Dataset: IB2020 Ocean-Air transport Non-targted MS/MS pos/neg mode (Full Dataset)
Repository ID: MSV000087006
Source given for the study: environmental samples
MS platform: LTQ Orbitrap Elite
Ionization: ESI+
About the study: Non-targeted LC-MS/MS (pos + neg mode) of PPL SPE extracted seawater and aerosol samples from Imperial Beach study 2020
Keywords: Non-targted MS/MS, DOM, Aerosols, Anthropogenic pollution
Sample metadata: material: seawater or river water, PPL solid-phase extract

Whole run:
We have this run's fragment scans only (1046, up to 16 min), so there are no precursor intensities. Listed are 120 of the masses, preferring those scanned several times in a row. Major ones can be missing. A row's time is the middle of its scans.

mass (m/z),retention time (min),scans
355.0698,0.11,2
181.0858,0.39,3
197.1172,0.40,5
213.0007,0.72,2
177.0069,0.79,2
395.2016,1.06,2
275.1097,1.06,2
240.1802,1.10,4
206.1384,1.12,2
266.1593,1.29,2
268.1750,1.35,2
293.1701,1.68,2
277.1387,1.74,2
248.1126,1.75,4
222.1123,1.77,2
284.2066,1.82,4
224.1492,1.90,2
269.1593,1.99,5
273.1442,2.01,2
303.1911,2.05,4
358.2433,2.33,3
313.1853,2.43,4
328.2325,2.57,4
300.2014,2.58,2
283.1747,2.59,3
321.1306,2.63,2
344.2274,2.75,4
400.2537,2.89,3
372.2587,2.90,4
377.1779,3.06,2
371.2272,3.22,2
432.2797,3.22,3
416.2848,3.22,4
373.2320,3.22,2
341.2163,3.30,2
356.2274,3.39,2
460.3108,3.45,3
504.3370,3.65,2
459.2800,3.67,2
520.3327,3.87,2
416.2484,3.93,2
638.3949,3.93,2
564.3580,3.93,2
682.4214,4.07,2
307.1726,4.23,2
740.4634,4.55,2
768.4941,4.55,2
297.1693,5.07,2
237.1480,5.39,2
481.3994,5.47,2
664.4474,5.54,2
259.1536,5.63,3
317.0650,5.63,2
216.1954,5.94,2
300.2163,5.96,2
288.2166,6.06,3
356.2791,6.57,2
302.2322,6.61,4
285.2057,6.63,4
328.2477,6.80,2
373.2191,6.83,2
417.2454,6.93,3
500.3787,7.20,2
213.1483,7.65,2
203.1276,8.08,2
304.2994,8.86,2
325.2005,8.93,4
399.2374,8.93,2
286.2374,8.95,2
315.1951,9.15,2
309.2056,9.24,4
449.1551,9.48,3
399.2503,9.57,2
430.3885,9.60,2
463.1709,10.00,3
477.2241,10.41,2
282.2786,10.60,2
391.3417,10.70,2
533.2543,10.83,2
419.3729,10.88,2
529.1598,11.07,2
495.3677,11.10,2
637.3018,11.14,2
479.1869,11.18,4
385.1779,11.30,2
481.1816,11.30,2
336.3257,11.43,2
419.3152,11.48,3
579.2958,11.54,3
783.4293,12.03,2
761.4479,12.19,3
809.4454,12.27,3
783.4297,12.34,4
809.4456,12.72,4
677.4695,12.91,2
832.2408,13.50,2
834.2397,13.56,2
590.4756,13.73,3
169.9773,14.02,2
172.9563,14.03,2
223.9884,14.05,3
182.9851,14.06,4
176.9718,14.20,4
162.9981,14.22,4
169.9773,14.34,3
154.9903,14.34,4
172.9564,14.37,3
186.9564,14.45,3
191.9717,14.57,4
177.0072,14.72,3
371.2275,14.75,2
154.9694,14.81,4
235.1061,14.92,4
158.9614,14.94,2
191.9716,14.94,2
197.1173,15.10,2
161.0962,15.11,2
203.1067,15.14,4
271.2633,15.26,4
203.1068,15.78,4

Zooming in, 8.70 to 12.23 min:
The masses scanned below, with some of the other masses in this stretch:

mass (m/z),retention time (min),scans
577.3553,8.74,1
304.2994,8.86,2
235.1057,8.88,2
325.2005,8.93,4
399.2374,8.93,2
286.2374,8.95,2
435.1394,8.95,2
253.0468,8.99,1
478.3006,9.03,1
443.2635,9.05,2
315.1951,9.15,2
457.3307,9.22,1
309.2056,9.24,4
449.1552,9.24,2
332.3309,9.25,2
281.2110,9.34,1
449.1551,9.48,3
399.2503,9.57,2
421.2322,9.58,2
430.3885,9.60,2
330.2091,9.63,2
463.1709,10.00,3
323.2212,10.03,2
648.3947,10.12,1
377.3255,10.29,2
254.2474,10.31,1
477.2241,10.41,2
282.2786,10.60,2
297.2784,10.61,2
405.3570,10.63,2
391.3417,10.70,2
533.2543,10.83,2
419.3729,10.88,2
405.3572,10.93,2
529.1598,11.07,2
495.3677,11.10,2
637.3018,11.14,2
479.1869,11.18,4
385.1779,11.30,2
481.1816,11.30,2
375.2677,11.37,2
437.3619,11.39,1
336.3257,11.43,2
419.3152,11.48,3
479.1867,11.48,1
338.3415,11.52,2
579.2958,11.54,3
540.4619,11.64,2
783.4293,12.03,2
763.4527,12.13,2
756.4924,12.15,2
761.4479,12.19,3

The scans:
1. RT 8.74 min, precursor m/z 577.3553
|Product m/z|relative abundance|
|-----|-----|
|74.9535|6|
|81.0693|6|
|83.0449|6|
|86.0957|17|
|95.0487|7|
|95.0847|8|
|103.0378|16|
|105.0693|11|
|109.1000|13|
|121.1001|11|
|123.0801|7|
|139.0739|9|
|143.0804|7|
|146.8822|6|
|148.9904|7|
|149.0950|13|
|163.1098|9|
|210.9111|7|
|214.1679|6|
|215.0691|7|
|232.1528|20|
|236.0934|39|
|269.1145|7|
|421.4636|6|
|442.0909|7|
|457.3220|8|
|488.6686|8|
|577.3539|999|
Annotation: Low-mass fragments fit 149.0950 C10H13O+, 143.0804 C6H11N2O2+, 123.0801 C8H11O+, 121.1001 C9H13+, 105.0693 C8H9+, 95.0847 C7H11+, 95.0487 C6H7O+, 86.0957 C5H12N+, 81.0693 C6H9+. Often a marker: 86.0957 (leucine or isoleucine immonium); isomers are possible. Formula candidates: C25H49N6O9+, score 0.08. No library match.

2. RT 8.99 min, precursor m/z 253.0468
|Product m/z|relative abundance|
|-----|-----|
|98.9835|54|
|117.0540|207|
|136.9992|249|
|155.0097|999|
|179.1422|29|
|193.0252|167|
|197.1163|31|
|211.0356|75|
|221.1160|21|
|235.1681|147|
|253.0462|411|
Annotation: Mass differences fit C2H4O2 to 193.0252. Formula candidates: C8H14O7P+, score 0.57; C13H10NaO4+, score 0.23. If right, neutral C8H13O7P, [M+H]+. If C8H14O7P+: assigned product ions: 211.0356 C6H12O6P+, 193.0252 C6H10O5P+, 155.0097 C3H8O5P+, 136.9992 C3H6O4P+, 117.0540 C5H9O3+, 98.9835 H4O4P+. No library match.

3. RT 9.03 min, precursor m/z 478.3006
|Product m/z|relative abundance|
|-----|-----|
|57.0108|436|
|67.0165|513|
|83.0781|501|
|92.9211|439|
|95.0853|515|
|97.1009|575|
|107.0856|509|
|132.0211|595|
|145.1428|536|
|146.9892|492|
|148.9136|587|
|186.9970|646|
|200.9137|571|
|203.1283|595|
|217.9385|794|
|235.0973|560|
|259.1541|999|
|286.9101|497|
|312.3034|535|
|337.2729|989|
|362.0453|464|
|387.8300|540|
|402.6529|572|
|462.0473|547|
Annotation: Ion formula C23H44NO9+; adduct and structure open. Another ion of the same compound would help confirm this.

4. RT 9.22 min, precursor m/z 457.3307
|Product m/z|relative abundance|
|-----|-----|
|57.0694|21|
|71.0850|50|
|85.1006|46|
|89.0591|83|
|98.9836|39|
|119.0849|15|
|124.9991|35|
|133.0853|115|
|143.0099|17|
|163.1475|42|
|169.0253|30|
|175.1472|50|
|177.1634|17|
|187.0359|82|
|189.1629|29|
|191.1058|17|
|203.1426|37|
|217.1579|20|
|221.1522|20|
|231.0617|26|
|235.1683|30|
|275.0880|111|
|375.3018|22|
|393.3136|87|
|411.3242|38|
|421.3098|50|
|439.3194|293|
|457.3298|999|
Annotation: Ion C29H45O4+, likely [M+H]+ of C29H44O4; structure open. (p = 0.84).
Possible structures for C29H44O4 [M+H]+ (probability): CC12CCC(C(=O)O)CC1C1=CC(=O)C3C4(C)CCC(O)C(C)(C)C4CCC3(C)C1(C)CC2 (8%) | CC1C(O)CCC2(C)C1CCC1(C)C2C(=O)C=C2C3CC(C)(C(=O)O)CCC3(C)CCC21C (7%) | CC1CCCC2(C)CCC3(C)C(=CC(=O)C4C5(C)CCC(O)C(C)(C(=O)O)C5CCC43C)C12 (3%) | CC1(C(=O)O)CCC2(C)CCC3(C)C(=CC(=O)C4C3CCC3C(C)(C)C(O)CCC43C)C2C1 (3%) | other (79%)
Peaks: 57.0694 C4H9+ | 71.0850 C5H11+ | 85.1006 C6H13+ | 119.0849 C9H11+ | 163.1475 C12H19+ | 175.1472 C13H19+ | 177.1634 C13H21+ | 189.1629 C14H21+ | 191.1058 C12H15O2+ | 203.1426 C14H19O+ | 217.1579 C15H21O+ | 221.1522 C14H21O2+ | 235.1683 C15H23O2+ | 375.3018 C28H39+ | 393.3136 C28H41O+ (loss of CH2O2 + H2O) | 411.3242 C28H43O2+ (loss of CH2O2) | 439.3194 C29H43O3+ (loss of H2O) | 457.3298 precursor

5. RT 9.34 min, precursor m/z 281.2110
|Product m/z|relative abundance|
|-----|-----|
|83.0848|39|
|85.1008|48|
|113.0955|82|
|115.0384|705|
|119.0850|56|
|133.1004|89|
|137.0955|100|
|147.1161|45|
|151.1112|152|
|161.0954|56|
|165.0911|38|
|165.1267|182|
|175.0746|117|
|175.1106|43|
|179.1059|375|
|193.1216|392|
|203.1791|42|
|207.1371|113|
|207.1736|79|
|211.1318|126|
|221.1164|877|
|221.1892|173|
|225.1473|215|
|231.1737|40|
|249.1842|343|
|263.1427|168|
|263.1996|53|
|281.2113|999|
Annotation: Ion formula C17H29O3+; adduct and structure open. (p = 0.96).
Peaks: 83.0848 C6H11+ (loss of C11H18O3) | 85.1008 C6H13+ (loss of C11H16O3) | 113.0955 C7H13O+ (loss of C10H16O2) | 115.0384 C5H7O3+ (loss of C12H22) | 119.0850 C9H11+ (loss of C8H18O3) | 133.1004 C10H13+ (loss of C7H16O3) | 137.0955 C9H13O+ (loss of C8H16O2) | 147.1161 C11H15+ (loss of C6H14O3) | 151.1112 C10H15O+ (loss of C7H14O2) | 165.0911 C10H13O2+ (loss of C7H16O) | 165.1267 C11H17O+ (loss of C6H12O2) | 179.1059 C11H15O2+ (loss of C6H14O) | 193.1216 C12H17O2+ (loss of C5H12O) | 203.1791 C15H23+ (loss of C2H6O3) | 207.1371 C13H19O2+ (loss of C4H10O) | 207.1736 C14H23O+ (loss of C3H6O2) | 211.1318 C12H19O3+ (loss of C5H10) | 221.1892 C15H25O+ (loss of C2H4O2) | 225.1473 C13H21O3+ (loss of C4H8) | 231.1737 C16H23O+ | 249.1842 C16H25O2+ (loss of CH4O) | 263.1996 C17H27O2+ (loss of H2O) | 281.2113 precursor

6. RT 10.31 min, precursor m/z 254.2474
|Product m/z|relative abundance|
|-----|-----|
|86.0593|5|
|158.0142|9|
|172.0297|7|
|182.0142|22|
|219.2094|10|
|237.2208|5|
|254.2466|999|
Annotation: Tentative composition C16H32NO+. Another ion of the same compound would help confirm this.

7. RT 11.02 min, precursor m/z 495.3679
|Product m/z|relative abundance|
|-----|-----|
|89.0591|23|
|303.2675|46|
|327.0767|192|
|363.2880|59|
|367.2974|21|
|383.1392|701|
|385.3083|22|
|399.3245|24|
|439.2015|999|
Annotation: Ion formula C29H51O6+; adduct and structure open. This scan alone may not settle the call. Some main peaks are unassigned, so the spectrum may be mixed.

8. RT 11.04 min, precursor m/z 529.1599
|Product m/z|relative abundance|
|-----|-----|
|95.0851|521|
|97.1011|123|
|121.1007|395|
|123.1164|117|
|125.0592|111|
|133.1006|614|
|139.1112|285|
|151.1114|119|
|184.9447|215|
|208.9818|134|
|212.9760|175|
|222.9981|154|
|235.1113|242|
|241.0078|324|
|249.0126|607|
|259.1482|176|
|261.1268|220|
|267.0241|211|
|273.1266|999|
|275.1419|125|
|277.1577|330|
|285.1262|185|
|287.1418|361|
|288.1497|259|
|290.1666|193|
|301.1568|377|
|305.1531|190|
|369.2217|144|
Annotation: Low-mass fragments fit 151.1114 C10H15O+, 139.1112 C9H15O+, 133.1006 C10H13+, 125.0592 C7H9O2+, 123.1164 C9H15+, 121.1007 C9H13+, 97.1011 C7H13+, 95.0851 C7H11+. No confident formula. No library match.

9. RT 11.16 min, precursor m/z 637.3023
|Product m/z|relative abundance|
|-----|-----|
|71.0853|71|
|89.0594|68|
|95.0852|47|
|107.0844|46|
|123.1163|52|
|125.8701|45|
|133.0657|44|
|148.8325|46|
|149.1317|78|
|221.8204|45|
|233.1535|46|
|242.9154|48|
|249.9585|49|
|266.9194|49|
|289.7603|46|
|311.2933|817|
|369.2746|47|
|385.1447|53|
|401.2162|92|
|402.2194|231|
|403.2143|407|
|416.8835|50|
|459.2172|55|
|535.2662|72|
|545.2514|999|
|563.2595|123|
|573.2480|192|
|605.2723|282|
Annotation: Ion C37H41N4O6+, likely [M+H]+ of C37H40N4O6; structure open. (p = 0.87). Likely class: Tetrapyrroles and derivatives. This scan alone may not settle the call.
Possible structures for C37H40N4O6 [M+H]+ (probability): C=Cc1c(C)c2cc3nc(c(CC(=O)OC)c4nc(cc5[nH]c(cc1[nH]2)c(C)c5CC)C(C)=C4C(=O)OC)C(=CCC(=O)OC)C3C (26%) | C=Cc1c2[nH]c(c1C)C=C1NC(=C3c4[nH]c(c(C)c4C(=O)C3C(=O)OC)C=c3[nH]c(c(C=O)c3CC)=C2)C(CCC(=O)OCC)C1C (3%) | C=Cc1cc2cc3[nH]c(cc4nc(cc5nc(cc1[nH]2)C(C)=C5CCC(=O)OC)C(CCC(=O)OC)=C4C)c(C)c3CCC(=O)OC (3%) | C=Cc1c(C)c2cc3nc(c(CCC(=O)OC)c4nc(cc5[nH]c(cc1[nH]2)c(C)c5CC)C(C)=C4C(=O)OC)C(CCC(=O)O)=C3C (3%) | other (65%)
Peaks: 71.0853 C5H11+ | 95.0852 C7H11+ | 107.0844 C8H11+ | 123.1163 C9H15+ | 149.1317 C11H17+ | 401.2162 C21H29N4O4+ | 402.2194 C30H28N+ | 403.2143 C29H27N2+ | 535.2662 C33H35N4O3+ (loss of C4H6O3) | 545.2514 C34H33N4O3+ (loss of C3H8O3) | 573.2480 C35H33N4O4+ | 605.2723 C36H37N4O5+ (loss of CH4O)

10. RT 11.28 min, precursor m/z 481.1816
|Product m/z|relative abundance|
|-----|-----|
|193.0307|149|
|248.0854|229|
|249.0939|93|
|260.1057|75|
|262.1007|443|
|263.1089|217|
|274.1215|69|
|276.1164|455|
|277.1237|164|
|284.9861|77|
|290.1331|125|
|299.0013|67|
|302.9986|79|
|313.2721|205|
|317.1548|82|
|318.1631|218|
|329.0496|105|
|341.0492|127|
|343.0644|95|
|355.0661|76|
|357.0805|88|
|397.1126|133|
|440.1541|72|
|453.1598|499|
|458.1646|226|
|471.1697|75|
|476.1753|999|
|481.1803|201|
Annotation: Reads as metal adduct ion. (p = 0.51)

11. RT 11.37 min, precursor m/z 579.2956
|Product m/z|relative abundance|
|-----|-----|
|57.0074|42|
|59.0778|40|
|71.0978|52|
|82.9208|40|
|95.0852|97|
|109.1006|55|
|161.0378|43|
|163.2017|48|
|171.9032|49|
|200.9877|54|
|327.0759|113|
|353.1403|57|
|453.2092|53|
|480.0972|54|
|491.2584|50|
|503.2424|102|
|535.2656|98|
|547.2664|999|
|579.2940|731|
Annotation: Ion C35H39N4O4+, likely [M+H]+ of C35H38N4O4; structure open. (p = 0.84). Likely class: Tetrapyrroles and derivatives. This scan alone may not settle the call.
Possible structures for C35H38N4O4 [M+H]+ (probability): C=Cc1c2[nH]c(c1C)C=C1NC(=C3c4[nH]c(c(C)c4C(=O)C3C(=O)OC)C=c3[nH]c(c(C)c3CC)=C2)C(CCC=O)C1C (23%) | C=Cc1c2[nH]c(c1C)C=C1NC(=C3c4[nH]c(c(C)c4C(=O)C3C(=O)OC)C=c3[nH]c(c(C=O)c3CC)=C2)C(CCC)C1C (6%) | C=C1C(=O)c2c(C)c3cc4nc(cc5nc(cc6[nH]c(c1c2[nH]3)C(CCC(=O)OC)C6C)C(C)=C5COC)C(C)=C4CC (5%) | other (66%)
Peaks: 95.0852 C7H11+ | 109.1006 C8H13+ | 327.0759 C20H11N2O3+ | 503.2424 C32H31N4O2+ (loss of C3H8O2) | 547.2664 C34H35N4O3+ (loss of CH4O) | 579.2940 precursor

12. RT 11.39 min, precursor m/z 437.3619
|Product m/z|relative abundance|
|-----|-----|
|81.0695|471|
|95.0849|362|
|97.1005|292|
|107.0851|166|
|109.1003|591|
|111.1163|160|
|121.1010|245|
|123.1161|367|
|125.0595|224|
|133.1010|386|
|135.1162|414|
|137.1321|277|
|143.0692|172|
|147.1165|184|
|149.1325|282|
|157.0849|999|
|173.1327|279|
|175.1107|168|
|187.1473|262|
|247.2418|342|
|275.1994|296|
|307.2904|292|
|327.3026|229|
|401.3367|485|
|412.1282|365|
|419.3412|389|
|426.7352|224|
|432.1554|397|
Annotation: A weak lead: MG 24:3, C27H48O4, [M+H]+. (p = 0.52).
Peaks: 81.0695 C6H9+ | 95.0849 C7H11+ | 97.1005 C7H13+ | 107.0851 C8H11+ | 109.1003 C8H13+ | 111.1163 C8H15+ | 121.1010 C9H13+ | 123.1161 C9H15+ | 125.0595 C7H9O2+ | 133.1010 C10H13+ | 135.1162 C10H15+ | 137.1321 C10H17+ | 143.0692 C7H11O3+ | 147.1165 C11H15+ | 149.1325 C11H17+ | 157.0849 C8H13O3+ | 175.1107 C12H15O+ | 187.1473 C14H19+ | 247.2418 C18H31+ (loss of C9H18O4) | 327.3026 C24H39+

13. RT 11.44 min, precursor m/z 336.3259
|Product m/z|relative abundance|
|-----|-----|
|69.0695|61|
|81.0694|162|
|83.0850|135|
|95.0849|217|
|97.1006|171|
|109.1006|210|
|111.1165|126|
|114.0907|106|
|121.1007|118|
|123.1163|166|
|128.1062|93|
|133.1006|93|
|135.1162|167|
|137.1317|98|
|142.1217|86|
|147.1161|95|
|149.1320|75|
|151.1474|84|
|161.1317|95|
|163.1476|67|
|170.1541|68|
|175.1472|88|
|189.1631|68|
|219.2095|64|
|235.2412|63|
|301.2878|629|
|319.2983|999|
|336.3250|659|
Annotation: A weak lead: FA 22:2 amide, C22H41NO, [M+H]+. (p = 0.63).
Peaks: 69.0695 C5H9+ | 81.0694 C6H9+ | 83.0850 C6H11+ | 95.0849 C7H11+ | 97.1006 C7H13+ | 109.1006 C8H13+ | 111.1165 C8H15+ | 114.0907 C6H12NO+ | 121.1007 C9H13+ | 123.1163 C9H15+ | 128.1062 C7H14NO+ | 133.1006 C10H13+ | 135.1162 C10H15+ | 137.1317 C10H17+ (loss of C12H25NO) | 142.1217 C8H16NO+ (loss of C14H26) | 147.1161 C11H15+ | 149.1320 C11H17+ (loss of C11H25NO) | 151.1474 C11H19+ (loss of C11H23NO) | 161.1317 C12H17+ | 163.1476 C12H19+ (loss of C10H23NO) | 170.1541 C10H20NO+ (loss of C12H22) | 175.1472 C13H19+ | 219.2095 C16H27+ (loss of C6H15NO) | 235.2412 C17H31+ (loss of C5H11NO) | 301.2878 C22H37+ (loss of H2O + NH3) | 319.2983 C22H39O+ (loss of NH3) | 336.3250 precursor

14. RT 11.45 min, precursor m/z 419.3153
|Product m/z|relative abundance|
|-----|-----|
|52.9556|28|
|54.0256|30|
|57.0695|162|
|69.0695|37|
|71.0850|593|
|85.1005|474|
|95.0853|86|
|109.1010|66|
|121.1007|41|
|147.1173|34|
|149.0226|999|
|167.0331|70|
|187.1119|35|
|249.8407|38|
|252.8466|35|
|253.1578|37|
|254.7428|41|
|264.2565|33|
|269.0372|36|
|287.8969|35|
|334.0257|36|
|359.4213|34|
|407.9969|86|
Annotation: Formula candidates: C26H43O4+, score 0.81. If C26H43O4+: fragment formulas: 167.0331 C8H7O4+, 149.0226 C8H5O3+, 121.1007 C9H13+, 109.1010 C8H13+, 95.0853 C7H11+, 85.1005 C6H13+, 71.0850 C5H11+, 57.0695 C4H9+. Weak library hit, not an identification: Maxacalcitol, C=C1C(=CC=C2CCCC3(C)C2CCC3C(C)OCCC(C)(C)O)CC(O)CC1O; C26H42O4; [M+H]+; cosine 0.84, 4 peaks.

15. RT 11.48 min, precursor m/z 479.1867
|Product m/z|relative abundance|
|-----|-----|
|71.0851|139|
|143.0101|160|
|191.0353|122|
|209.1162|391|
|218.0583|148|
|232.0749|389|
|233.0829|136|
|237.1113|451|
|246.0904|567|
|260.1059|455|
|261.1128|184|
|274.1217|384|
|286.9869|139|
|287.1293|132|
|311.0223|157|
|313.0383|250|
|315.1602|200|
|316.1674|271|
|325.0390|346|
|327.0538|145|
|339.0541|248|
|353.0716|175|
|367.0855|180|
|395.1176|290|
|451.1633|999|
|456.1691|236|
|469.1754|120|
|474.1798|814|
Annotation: Low-mass fragments fit 71.0851 C5H11+. No confident formula. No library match.

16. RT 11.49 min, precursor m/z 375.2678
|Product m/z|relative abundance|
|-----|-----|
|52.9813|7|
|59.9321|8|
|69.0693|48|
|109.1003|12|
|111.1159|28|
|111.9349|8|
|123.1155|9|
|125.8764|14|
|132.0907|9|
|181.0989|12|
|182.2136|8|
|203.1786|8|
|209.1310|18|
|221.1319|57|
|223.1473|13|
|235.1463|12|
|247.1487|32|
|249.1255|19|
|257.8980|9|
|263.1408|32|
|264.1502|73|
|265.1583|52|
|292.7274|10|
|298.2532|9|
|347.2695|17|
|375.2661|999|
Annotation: Tentative composition C27H35O+. (p = 0.58).
Possible structures for C27H34O [M+H]+ (probability): CC(C)CC=CC(C)C1CC=C2C3=C(C=CC21C)C1(C)CCC(=O)C=C1C=C3 (in silico) (15%) | other (85%)
Peaks: 69.0693 C5H9+ | 109.1003 C8H13+ | 111.1159 C8H15+ | 123.1155 C9H15+ | 203.1786 C15H23+ (loss of C12H12O) | 209.1310 C16H17+ (loss of C11H18O) | 221.1319 C17H17+ (loss of C10H18O) | 223.1473 C17H19+ (loss of C10H16O) | 235.1463 C18H19+ (loss of C9H16O) | 249.1255 C18H17O+ (loss of C9H18) | 264.1502 C19H20O+• | 265.1583 C19H21O+ (loss of C8H14) | 375.2661 precursor

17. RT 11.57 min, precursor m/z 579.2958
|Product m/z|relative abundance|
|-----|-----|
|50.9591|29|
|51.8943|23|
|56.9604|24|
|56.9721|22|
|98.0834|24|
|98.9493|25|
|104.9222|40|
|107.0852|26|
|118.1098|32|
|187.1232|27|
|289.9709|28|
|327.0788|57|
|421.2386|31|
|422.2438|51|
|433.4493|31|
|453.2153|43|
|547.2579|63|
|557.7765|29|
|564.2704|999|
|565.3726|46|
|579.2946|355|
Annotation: Tentative composition C35H39N4O4+. (p = 0.58).
Possible structures for C35H38N4O4 [M+H]+ (probability): CCC(O)=C1C2=NC(=C1C)C=C1NC(=C3CC(=O)C4=C(C)C(=CC5=NC(=C2)C(C)=C5CC)N=C34)C(CCC(=O)OC)C1C (9%) | CCC1=C(C)C2=NC1=CC1=C(C)C3=C(O)CC(=C4NC(=C(C)C5=NC(=C2)C(C(C)=O)=C5C)C(C)C4CCC(=O)OC)C3=N1 (6%) | CCCC1=C(C)C2=CC3=NC(=CC4=NC(=C5CC(=O)C6=C(C)C(=CC1=N2)N=C56)C(CCC(=O)OC)C4C)C(C)=C3C(C)O (4%) | other (81%)
Peaks: 453.2153 C29H29N2O3+ (loss of C6H10N2O) | 564.2704 C34H36N4O4+• | 579.2946 precursor

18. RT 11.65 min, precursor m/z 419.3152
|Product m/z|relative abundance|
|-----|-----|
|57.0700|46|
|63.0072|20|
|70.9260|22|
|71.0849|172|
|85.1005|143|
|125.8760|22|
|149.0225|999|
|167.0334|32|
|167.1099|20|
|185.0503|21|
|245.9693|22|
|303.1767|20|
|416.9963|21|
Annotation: Formula candidates: C26H43O4+, score 0.89. If right, neutral C26H42O4, [M+H]+. If C26H43O4+: fragment formulas: 149.0225 C8H5O3+, 85.1005 C6H13+, 71.0849 C5H11+, 57.0700 C4H9+. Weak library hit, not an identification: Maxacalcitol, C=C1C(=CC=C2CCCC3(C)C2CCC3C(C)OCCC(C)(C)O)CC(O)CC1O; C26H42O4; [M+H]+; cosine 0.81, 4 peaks.

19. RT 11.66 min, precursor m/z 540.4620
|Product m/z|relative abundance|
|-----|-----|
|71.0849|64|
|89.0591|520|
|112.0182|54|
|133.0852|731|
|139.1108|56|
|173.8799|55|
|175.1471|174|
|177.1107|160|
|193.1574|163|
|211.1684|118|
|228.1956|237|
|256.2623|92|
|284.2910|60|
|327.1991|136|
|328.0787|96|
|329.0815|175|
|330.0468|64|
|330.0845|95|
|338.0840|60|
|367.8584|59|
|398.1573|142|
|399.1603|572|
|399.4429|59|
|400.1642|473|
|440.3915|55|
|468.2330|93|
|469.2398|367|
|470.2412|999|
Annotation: Tentative composition C32H62NO5+. This scan alone may not settle the call.

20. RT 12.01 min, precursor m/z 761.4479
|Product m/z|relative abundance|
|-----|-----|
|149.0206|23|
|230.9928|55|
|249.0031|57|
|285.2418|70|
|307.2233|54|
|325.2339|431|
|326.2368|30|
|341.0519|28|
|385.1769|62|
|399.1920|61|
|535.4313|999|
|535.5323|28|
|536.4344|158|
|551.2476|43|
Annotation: A weak lead: SQDG 28:0, C37H70O12S, [M+Na]+. (p = 0.69).
Peaks: 230.9928 C6H8NaO6S+ | 249.0031 C6H10NaO7S+ | 285.2418 C17H33O3+ | 307.2233 C17H32NaO3+ | 325.2339 C17H34NaO4+

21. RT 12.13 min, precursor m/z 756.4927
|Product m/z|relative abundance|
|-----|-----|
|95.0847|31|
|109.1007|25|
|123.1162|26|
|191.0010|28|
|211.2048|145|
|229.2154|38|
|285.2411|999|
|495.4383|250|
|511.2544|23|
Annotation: Appears at about the same time as scan 20, and together they fit one molecule, C37H70O12S, as [M+Na]+ there and [M+NH4]+ here. sulfoquinovosyldiacylglycerol; SQDG 14:0_14:0; C37H70O12S; [M+NH4]+.
Peaks: 211.2048 C14H27O+ | 285.2411 C17H33O3+ | 495.4383 C31H59O4+

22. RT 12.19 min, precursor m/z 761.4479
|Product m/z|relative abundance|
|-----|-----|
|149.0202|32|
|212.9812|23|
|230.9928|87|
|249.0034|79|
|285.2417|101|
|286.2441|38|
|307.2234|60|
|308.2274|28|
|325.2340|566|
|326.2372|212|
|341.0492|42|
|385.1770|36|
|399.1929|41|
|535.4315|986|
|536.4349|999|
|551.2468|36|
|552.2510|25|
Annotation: Appears at about the same time as scan 21, and the two masses fit one molecule, C37H70O12S, as [M+NH4]+ there and [M+Na]+ here. A weak lead: SQDG 28:0, C37H70O12S, [M+Na]+. (p = 0.68).
Peaks: 230.9928 C6H8NaO6S+ | 249.0034 C6H10NaO7S+ | 285.2417 C17H33O3+ | 307.2234 C17H32NaO3+ | 325.2340 C17H34NaO4+

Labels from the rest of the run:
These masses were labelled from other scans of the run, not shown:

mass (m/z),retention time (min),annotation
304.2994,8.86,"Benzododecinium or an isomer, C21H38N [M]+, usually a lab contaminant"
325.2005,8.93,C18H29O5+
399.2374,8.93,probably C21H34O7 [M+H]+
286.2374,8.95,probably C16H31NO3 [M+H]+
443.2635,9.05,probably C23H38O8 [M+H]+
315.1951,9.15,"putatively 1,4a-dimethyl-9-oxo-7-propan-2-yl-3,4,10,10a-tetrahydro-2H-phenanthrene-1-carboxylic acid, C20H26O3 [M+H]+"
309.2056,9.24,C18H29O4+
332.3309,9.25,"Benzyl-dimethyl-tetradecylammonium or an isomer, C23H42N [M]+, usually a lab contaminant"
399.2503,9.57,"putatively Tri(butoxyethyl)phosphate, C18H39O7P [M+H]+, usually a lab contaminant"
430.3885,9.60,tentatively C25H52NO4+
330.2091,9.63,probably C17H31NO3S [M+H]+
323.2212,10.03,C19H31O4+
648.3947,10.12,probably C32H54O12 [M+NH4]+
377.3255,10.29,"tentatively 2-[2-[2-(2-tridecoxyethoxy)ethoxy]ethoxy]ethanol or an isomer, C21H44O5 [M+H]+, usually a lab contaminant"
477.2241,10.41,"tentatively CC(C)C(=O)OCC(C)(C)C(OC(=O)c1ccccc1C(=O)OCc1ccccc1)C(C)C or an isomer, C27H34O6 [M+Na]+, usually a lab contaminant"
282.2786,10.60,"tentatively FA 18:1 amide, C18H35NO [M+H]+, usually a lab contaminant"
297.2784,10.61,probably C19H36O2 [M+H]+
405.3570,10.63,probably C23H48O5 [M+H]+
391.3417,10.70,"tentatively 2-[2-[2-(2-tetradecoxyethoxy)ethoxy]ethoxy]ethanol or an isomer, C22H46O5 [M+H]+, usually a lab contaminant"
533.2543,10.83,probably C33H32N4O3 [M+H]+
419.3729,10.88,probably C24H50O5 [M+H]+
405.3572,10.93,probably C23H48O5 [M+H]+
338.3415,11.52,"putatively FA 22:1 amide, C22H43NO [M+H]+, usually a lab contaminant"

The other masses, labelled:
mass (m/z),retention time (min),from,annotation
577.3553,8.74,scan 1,unknown
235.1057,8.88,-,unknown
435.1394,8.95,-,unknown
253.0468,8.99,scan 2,unknown
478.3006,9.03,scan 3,probably C23H44NO9+
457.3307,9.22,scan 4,probably C29H44O4 [M+H]+
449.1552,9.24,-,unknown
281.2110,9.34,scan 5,C17H29O3+
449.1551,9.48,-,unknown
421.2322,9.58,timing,"probably [M+Na]+ of the molecule that gives 399.2503 (putatively Tri(butoxyethyl)phosphate), usually a lab contaminant"
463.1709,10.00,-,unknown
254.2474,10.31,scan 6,tentatively C16H32NO+
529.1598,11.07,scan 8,unknown
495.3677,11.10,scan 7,probably C29H51O6+ (the spectrum may be mixed)
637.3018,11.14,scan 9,probably C37H40N4O6 [M+H]+
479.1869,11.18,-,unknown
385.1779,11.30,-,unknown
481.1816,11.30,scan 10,probably a metal adduct ion
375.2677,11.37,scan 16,tentatively C27H35O+
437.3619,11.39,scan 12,"tentatively MG 24:3, C27H48O4 [M+H]+"
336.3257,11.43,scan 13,"tentatively FA 22:2 amide, C22H41NO [M+H]+, usually a lab contaminant"
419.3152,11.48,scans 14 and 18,unknown
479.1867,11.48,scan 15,unknown
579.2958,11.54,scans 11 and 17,probably C35H38N4O4 [M+H]+
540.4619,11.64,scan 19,tentatively C32H62NO5+
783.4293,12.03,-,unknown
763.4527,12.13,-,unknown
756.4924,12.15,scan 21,"SQDG 14:0_14:0, C37H70O12S [M+NH4]+"
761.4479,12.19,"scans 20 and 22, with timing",probably [M+Na]+ of the molecule that gives 756.4924 (SQDG 14:0_14:0)

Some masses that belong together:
- At 9.57 min, 2 masses probably come from one molecule, putatively Tri(butoxyethyl)phosphate (C18H39O7P), usually a lab contaminant: 399.2503 [M+H]+ and 421.2322 [M+Na]+.
- At 12.15 min, 2 masses probably come from one molecule, SQDG 14:0_14:0 (C37H70O12S): 756.4924 [M+NH4]+ and 761.4479 [M+Na]+.